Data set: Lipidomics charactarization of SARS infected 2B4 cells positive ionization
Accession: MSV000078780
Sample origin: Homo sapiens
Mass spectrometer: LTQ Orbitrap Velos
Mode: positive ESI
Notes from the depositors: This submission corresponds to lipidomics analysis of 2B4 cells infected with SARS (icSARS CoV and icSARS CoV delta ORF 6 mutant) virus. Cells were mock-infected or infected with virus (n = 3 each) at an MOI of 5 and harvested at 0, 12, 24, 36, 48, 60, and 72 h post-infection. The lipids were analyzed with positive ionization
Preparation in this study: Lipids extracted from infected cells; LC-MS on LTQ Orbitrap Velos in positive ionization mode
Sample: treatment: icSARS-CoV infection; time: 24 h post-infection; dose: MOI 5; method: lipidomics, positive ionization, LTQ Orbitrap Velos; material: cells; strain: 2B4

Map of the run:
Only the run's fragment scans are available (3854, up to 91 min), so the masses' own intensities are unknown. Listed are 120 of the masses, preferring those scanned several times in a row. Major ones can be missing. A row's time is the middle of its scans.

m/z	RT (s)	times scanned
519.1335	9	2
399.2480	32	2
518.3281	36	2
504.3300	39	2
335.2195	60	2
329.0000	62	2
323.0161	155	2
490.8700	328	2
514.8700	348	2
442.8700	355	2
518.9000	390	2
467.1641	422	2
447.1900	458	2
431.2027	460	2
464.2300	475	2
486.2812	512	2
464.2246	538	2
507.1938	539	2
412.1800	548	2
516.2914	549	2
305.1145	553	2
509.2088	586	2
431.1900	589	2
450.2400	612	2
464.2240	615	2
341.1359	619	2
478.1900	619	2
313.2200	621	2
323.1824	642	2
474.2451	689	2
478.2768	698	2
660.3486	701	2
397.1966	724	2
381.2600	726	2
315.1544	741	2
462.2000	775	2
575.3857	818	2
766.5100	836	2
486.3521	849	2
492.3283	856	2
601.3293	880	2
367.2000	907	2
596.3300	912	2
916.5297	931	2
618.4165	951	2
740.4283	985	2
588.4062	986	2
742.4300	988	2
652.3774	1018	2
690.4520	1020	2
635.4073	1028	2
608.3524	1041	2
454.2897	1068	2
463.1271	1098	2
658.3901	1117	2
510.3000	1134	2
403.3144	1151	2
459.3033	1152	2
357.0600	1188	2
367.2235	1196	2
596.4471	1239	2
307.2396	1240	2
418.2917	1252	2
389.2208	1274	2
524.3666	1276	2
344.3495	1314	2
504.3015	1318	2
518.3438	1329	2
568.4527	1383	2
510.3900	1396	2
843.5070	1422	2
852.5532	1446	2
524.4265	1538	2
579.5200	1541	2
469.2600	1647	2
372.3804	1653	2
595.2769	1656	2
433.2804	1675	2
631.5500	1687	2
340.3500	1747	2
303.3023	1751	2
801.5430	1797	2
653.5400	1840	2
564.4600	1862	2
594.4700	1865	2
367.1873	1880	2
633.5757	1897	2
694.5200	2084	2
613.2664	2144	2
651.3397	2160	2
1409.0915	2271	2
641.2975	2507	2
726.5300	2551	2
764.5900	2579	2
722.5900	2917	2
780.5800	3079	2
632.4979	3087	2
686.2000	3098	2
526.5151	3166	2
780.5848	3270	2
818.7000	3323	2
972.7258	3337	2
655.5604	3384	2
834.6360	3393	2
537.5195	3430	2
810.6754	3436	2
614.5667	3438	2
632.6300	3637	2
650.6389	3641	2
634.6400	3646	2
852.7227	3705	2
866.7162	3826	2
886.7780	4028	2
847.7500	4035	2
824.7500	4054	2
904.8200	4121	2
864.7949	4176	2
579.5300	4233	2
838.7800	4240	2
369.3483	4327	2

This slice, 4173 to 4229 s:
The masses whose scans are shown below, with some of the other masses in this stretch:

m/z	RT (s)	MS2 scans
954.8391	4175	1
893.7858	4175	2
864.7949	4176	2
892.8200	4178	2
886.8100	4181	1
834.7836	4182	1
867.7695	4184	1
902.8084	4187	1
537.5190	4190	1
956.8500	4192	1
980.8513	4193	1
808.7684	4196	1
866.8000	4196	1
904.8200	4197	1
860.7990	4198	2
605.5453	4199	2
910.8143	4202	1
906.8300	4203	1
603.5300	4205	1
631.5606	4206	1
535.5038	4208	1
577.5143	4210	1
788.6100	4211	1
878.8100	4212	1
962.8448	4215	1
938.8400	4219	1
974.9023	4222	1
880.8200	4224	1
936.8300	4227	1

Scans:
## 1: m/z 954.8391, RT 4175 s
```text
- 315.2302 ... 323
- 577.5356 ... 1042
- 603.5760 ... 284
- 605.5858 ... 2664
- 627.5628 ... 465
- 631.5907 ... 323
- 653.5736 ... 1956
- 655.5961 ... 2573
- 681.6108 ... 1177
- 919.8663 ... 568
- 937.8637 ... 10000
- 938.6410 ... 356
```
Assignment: Tentative composition C61H112NO6+. This scan alone may not settle the call. Some main peaks are unassigned, so the spectrum may be mixed.

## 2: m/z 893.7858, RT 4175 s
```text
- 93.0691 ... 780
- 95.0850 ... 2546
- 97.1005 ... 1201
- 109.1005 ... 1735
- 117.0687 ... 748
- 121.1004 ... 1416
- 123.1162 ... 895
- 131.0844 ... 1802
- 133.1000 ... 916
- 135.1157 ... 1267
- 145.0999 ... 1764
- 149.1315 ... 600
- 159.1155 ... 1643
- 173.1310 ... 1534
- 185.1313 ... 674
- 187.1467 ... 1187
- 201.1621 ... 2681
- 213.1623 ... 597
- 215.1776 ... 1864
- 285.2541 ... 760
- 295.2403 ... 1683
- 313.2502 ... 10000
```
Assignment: Low-mass fragments fit 173.1310 C13H17+, 159.1155 C12H15+, 149.1315 C11H17+, 145.0999 C11H13+, 135.1157 C10H15+, 133.1000 C10H13+, 131.0844 C10H11+, 123.1162 C9H15+, 121.1004 C9H13+, 117.0687 C9H9+, 109.1005 C8H13+, 97.1005 C7H13+, 95.0850 C7H11+, 93.0691 C7H9+. Formula: undetermined. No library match.

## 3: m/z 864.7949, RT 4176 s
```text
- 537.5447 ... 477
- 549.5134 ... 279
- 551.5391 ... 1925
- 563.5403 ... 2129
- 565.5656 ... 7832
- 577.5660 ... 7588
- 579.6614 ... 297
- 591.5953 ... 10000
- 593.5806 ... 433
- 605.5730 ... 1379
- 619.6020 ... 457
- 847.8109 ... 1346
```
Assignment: Tentative composition C54H106NO6+. This scan alone may not settle the call.

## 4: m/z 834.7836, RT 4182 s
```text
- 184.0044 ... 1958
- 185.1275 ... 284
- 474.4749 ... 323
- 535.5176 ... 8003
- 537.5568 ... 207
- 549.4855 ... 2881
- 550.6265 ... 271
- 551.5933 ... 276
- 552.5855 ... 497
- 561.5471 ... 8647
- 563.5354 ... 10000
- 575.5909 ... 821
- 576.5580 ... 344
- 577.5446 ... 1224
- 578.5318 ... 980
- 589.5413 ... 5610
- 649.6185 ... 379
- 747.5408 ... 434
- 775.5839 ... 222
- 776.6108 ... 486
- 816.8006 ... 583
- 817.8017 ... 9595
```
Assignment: Tentative composition C53H104NO5+.

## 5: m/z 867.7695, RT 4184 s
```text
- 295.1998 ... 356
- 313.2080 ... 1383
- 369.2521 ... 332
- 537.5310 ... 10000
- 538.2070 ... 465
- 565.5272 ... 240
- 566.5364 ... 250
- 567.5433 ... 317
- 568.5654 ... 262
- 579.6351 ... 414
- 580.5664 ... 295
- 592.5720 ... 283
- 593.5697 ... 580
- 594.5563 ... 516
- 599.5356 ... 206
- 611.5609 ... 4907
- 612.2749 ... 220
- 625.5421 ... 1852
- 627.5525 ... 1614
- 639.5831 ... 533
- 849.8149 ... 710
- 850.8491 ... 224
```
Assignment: Tentative composition C57H103O5+. This scan alone may not settle the call. Some main peaks are unassigned, so the spectrum may be mixed.

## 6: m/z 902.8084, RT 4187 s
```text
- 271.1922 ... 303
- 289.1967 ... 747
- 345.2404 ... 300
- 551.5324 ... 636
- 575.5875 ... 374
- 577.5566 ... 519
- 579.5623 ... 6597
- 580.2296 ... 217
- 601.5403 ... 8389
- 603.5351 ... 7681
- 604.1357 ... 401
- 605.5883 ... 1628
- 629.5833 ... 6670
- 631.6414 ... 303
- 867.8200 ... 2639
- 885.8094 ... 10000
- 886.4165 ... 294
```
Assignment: Ion formula C57H108NO6+; adduct and structure open. (p = 1.00).
Peaks:
- 885.8094 C57H107NO5+•
- 629.5833 C42H77O3+
- 601.5403 C39H71NO3+•

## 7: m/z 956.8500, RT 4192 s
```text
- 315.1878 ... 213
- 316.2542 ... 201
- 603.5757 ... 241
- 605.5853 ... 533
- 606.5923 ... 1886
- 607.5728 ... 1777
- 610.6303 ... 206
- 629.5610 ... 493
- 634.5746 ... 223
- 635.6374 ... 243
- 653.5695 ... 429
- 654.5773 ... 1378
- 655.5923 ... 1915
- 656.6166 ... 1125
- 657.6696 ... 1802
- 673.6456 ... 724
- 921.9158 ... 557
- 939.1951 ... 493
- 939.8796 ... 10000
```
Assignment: Tentative composition C61H112NO6+. What was isolated is the M+2 isotope of that ion.

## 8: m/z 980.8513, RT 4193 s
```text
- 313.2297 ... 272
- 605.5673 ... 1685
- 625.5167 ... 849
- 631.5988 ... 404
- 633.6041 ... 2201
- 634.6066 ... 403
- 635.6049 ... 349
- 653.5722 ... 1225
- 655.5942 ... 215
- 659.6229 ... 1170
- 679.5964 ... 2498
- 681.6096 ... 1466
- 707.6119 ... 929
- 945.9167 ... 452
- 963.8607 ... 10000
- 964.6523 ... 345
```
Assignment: Tentative composition C63H114NO6+. This scan alone may not settle the call.

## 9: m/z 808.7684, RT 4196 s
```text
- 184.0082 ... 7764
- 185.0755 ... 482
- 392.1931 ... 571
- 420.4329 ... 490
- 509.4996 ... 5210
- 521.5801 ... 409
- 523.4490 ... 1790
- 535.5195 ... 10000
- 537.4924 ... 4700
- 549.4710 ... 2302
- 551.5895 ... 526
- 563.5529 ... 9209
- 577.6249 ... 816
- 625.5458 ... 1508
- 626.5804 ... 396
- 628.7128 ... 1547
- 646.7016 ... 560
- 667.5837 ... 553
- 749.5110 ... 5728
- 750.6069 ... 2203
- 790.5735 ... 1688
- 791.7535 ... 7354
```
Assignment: Tentative composition C51H102NO5+. This scan alone may not settle the call.

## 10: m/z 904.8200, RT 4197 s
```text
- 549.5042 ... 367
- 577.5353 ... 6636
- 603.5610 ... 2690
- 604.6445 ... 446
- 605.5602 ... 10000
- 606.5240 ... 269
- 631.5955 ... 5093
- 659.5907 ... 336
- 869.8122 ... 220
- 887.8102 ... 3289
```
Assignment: Tentative composition C57H108NO6+. What was isolated is the M+2 isotope of that ion.

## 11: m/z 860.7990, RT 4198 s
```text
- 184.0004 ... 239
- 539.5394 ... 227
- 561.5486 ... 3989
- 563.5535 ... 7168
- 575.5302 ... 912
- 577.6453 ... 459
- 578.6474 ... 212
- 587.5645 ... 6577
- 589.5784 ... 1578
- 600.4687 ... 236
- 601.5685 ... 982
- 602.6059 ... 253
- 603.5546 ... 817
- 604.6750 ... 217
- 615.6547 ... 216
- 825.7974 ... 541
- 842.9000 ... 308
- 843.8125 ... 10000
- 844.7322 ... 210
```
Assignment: Tentative composition C55H106NO5+. This scan alone may not settle the call.

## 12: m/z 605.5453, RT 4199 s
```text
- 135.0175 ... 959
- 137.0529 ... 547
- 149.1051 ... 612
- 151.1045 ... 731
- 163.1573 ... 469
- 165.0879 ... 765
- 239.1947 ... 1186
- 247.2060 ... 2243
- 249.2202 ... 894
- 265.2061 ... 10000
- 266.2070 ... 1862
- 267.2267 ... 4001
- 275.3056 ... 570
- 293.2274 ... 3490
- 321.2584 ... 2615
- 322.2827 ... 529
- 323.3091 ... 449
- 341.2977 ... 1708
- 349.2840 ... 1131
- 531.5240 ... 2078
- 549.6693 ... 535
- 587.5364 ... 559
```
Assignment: Tentative composition C39H73O4+. This scan alone may not settle the call.

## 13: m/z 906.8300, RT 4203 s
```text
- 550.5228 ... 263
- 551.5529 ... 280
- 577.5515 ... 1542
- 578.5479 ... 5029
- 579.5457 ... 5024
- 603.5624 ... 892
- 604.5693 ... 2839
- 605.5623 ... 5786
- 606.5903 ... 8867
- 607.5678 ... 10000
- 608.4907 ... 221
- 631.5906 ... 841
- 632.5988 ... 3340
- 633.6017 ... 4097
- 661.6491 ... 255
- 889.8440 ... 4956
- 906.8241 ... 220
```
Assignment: Tentative composition C57H110NO6+. What was isolated is the M+2 isotope of that ion.

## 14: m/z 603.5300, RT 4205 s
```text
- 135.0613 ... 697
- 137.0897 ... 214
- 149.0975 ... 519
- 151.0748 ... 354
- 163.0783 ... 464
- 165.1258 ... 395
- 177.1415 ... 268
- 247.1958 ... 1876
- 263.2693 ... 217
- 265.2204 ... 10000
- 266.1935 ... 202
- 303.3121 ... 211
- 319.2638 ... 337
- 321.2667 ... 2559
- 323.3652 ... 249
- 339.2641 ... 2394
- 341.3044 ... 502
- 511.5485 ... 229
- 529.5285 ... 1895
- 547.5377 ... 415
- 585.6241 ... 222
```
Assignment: Tentative composition C39H71O4+. Some main peaks are unassigned, so the spectrum may be mixed.

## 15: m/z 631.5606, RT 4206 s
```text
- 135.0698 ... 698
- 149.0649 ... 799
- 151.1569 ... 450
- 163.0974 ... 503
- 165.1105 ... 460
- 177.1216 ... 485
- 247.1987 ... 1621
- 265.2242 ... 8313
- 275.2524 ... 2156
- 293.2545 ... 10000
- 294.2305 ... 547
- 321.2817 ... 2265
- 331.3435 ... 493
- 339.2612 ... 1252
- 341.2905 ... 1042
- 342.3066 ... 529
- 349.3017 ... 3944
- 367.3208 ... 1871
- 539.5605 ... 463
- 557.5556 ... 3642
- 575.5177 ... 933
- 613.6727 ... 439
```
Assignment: Ion formula C41H75O4+; adduct and structure open. This scan alone may not settle the call.

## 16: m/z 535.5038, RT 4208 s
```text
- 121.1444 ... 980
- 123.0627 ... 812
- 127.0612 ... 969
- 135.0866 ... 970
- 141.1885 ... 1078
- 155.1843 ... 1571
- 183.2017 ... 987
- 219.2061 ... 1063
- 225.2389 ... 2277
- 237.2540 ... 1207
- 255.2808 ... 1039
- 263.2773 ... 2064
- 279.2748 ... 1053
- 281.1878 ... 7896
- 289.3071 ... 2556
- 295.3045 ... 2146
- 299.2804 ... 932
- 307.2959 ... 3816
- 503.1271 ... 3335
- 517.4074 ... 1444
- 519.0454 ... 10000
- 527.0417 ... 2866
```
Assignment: Formula: undetermined. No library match.

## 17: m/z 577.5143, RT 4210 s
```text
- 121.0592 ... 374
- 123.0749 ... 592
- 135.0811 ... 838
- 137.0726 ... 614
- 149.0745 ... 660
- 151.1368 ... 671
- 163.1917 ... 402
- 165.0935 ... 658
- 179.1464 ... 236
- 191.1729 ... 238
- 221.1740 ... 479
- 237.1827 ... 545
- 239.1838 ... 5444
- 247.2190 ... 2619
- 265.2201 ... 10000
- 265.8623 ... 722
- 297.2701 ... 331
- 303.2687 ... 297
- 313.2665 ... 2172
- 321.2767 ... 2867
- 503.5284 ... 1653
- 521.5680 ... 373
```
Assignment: Tentative composition C37H69O4+.

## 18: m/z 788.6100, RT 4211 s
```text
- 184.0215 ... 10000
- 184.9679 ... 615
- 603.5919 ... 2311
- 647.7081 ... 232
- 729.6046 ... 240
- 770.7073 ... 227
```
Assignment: Tentative composition C44H87NO8P+. This scan alone may not settle the call.

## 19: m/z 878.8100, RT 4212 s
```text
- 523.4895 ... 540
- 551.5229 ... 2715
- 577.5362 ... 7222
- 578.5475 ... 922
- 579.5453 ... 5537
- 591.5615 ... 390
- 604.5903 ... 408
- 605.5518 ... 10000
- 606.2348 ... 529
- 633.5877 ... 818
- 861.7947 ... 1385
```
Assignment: Tentative composition C55H108NO6+.

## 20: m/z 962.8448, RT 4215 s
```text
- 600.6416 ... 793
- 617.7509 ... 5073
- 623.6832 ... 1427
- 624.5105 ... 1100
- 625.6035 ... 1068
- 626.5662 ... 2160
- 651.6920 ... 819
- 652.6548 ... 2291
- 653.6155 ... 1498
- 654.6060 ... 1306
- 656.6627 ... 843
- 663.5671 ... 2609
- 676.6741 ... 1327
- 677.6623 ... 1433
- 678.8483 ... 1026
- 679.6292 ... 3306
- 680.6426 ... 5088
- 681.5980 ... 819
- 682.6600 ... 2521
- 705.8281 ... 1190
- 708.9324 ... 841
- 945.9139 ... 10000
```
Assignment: Tentative composition C63H112NO5+. This ion alone may not settle the call.

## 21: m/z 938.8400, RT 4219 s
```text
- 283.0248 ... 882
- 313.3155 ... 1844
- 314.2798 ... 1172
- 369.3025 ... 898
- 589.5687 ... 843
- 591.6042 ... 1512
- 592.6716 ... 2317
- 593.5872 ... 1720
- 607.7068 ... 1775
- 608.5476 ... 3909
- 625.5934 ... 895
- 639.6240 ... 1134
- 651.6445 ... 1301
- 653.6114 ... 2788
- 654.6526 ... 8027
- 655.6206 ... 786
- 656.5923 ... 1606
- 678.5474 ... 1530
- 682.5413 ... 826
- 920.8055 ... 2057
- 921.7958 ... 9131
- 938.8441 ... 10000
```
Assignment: Tentative composition C61H110NO5+. What was isolated is the M+2 isotope of that ion. (p = 0.50)

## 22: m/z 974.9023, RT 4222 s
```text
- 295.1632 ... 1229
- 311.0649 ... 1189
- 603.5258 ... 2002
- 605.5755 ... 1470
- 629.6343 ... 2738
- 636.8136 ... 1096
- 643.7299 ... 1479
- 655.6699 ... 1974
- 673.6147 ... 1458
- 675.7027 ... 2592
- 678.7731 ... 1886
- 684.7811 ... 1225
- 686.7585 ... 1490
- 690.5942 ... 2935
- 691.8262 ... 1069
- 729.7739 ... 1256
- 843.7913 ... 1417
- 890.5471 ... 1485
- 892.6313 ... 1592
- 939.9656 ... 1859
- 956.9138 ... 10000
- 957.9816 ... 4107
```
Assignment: Tentative composition C62H120NO6+.

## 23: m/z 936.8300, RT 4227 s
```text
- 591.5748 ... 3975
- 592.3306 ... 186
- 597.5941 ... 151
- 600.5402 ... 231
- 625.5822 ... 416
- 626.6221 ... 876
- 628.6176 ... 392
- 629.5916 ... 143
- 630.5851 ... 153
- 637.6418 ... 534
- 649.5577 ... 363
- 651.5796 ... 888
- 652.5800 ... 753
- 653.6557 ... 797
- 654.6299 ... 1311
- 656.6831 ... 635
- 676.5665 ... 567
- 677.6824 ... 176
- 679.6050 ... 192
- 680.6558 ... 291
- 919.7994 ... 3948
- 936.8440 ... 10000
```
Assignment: Tentative composition C61H110NO5+. This scan alone may not settle the call.

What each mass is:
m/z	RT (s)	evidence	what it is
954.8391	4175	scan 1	tentatively C61H112NO6+ (the spectrum may be mixed)
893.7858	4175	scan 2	unknown
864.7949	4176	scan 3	tentatively C54H106NO6+
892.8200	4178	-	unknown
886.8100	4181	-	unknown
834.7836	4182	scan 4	tentatively C53H104NO5+
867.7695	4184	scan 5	tentatively C57H103O5+ (the spectrum may be mixed)
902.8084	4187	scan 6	C57H108NO6+
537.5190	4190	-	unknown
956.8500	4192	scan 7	perhaps an isotope peak of C61H112NO6+
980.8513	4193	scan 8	tentatively C63H114NO6+
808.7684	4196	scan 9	tentatively C51H102NO5+
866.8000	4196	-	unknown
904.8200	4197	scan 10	perhaps an isotope peak of C57H108NO6+
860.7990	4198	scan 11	tentatively C55H106NO5+
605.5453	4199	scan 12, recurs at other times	tentatively C39H73O4+ (perhaps background, or a peak's tail)
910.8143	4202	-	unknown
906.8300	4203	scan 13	perhaps an isotope peak of C57H110NO6+
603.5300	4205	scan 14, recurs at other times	tentatively C39H71O4+ (the spectrum may be mixed) (perhaps background, or a peak's tail)
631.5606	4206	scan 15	probably C41H75O4+
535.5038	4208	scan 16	unknown
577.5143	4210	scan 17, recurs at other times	tentatively C37H69O4+ (perhaps background, or a peak's tail)
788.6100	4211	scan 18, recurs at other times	tentatively C44H87NO8P+ (perhaps background, or a peak's tail)
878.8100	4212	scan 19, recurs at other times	tentatively C55H108NO6+ (perhaps background, or a peak's tail)
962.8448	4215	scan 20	tentatively C63H112NO5+
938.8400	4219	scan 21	perhaps an isotope peak of C61H110NO5+
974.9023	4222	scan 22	tentatively C62H120NO6+
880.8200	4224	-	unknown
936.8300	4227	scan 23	tentatively C61H110NO5+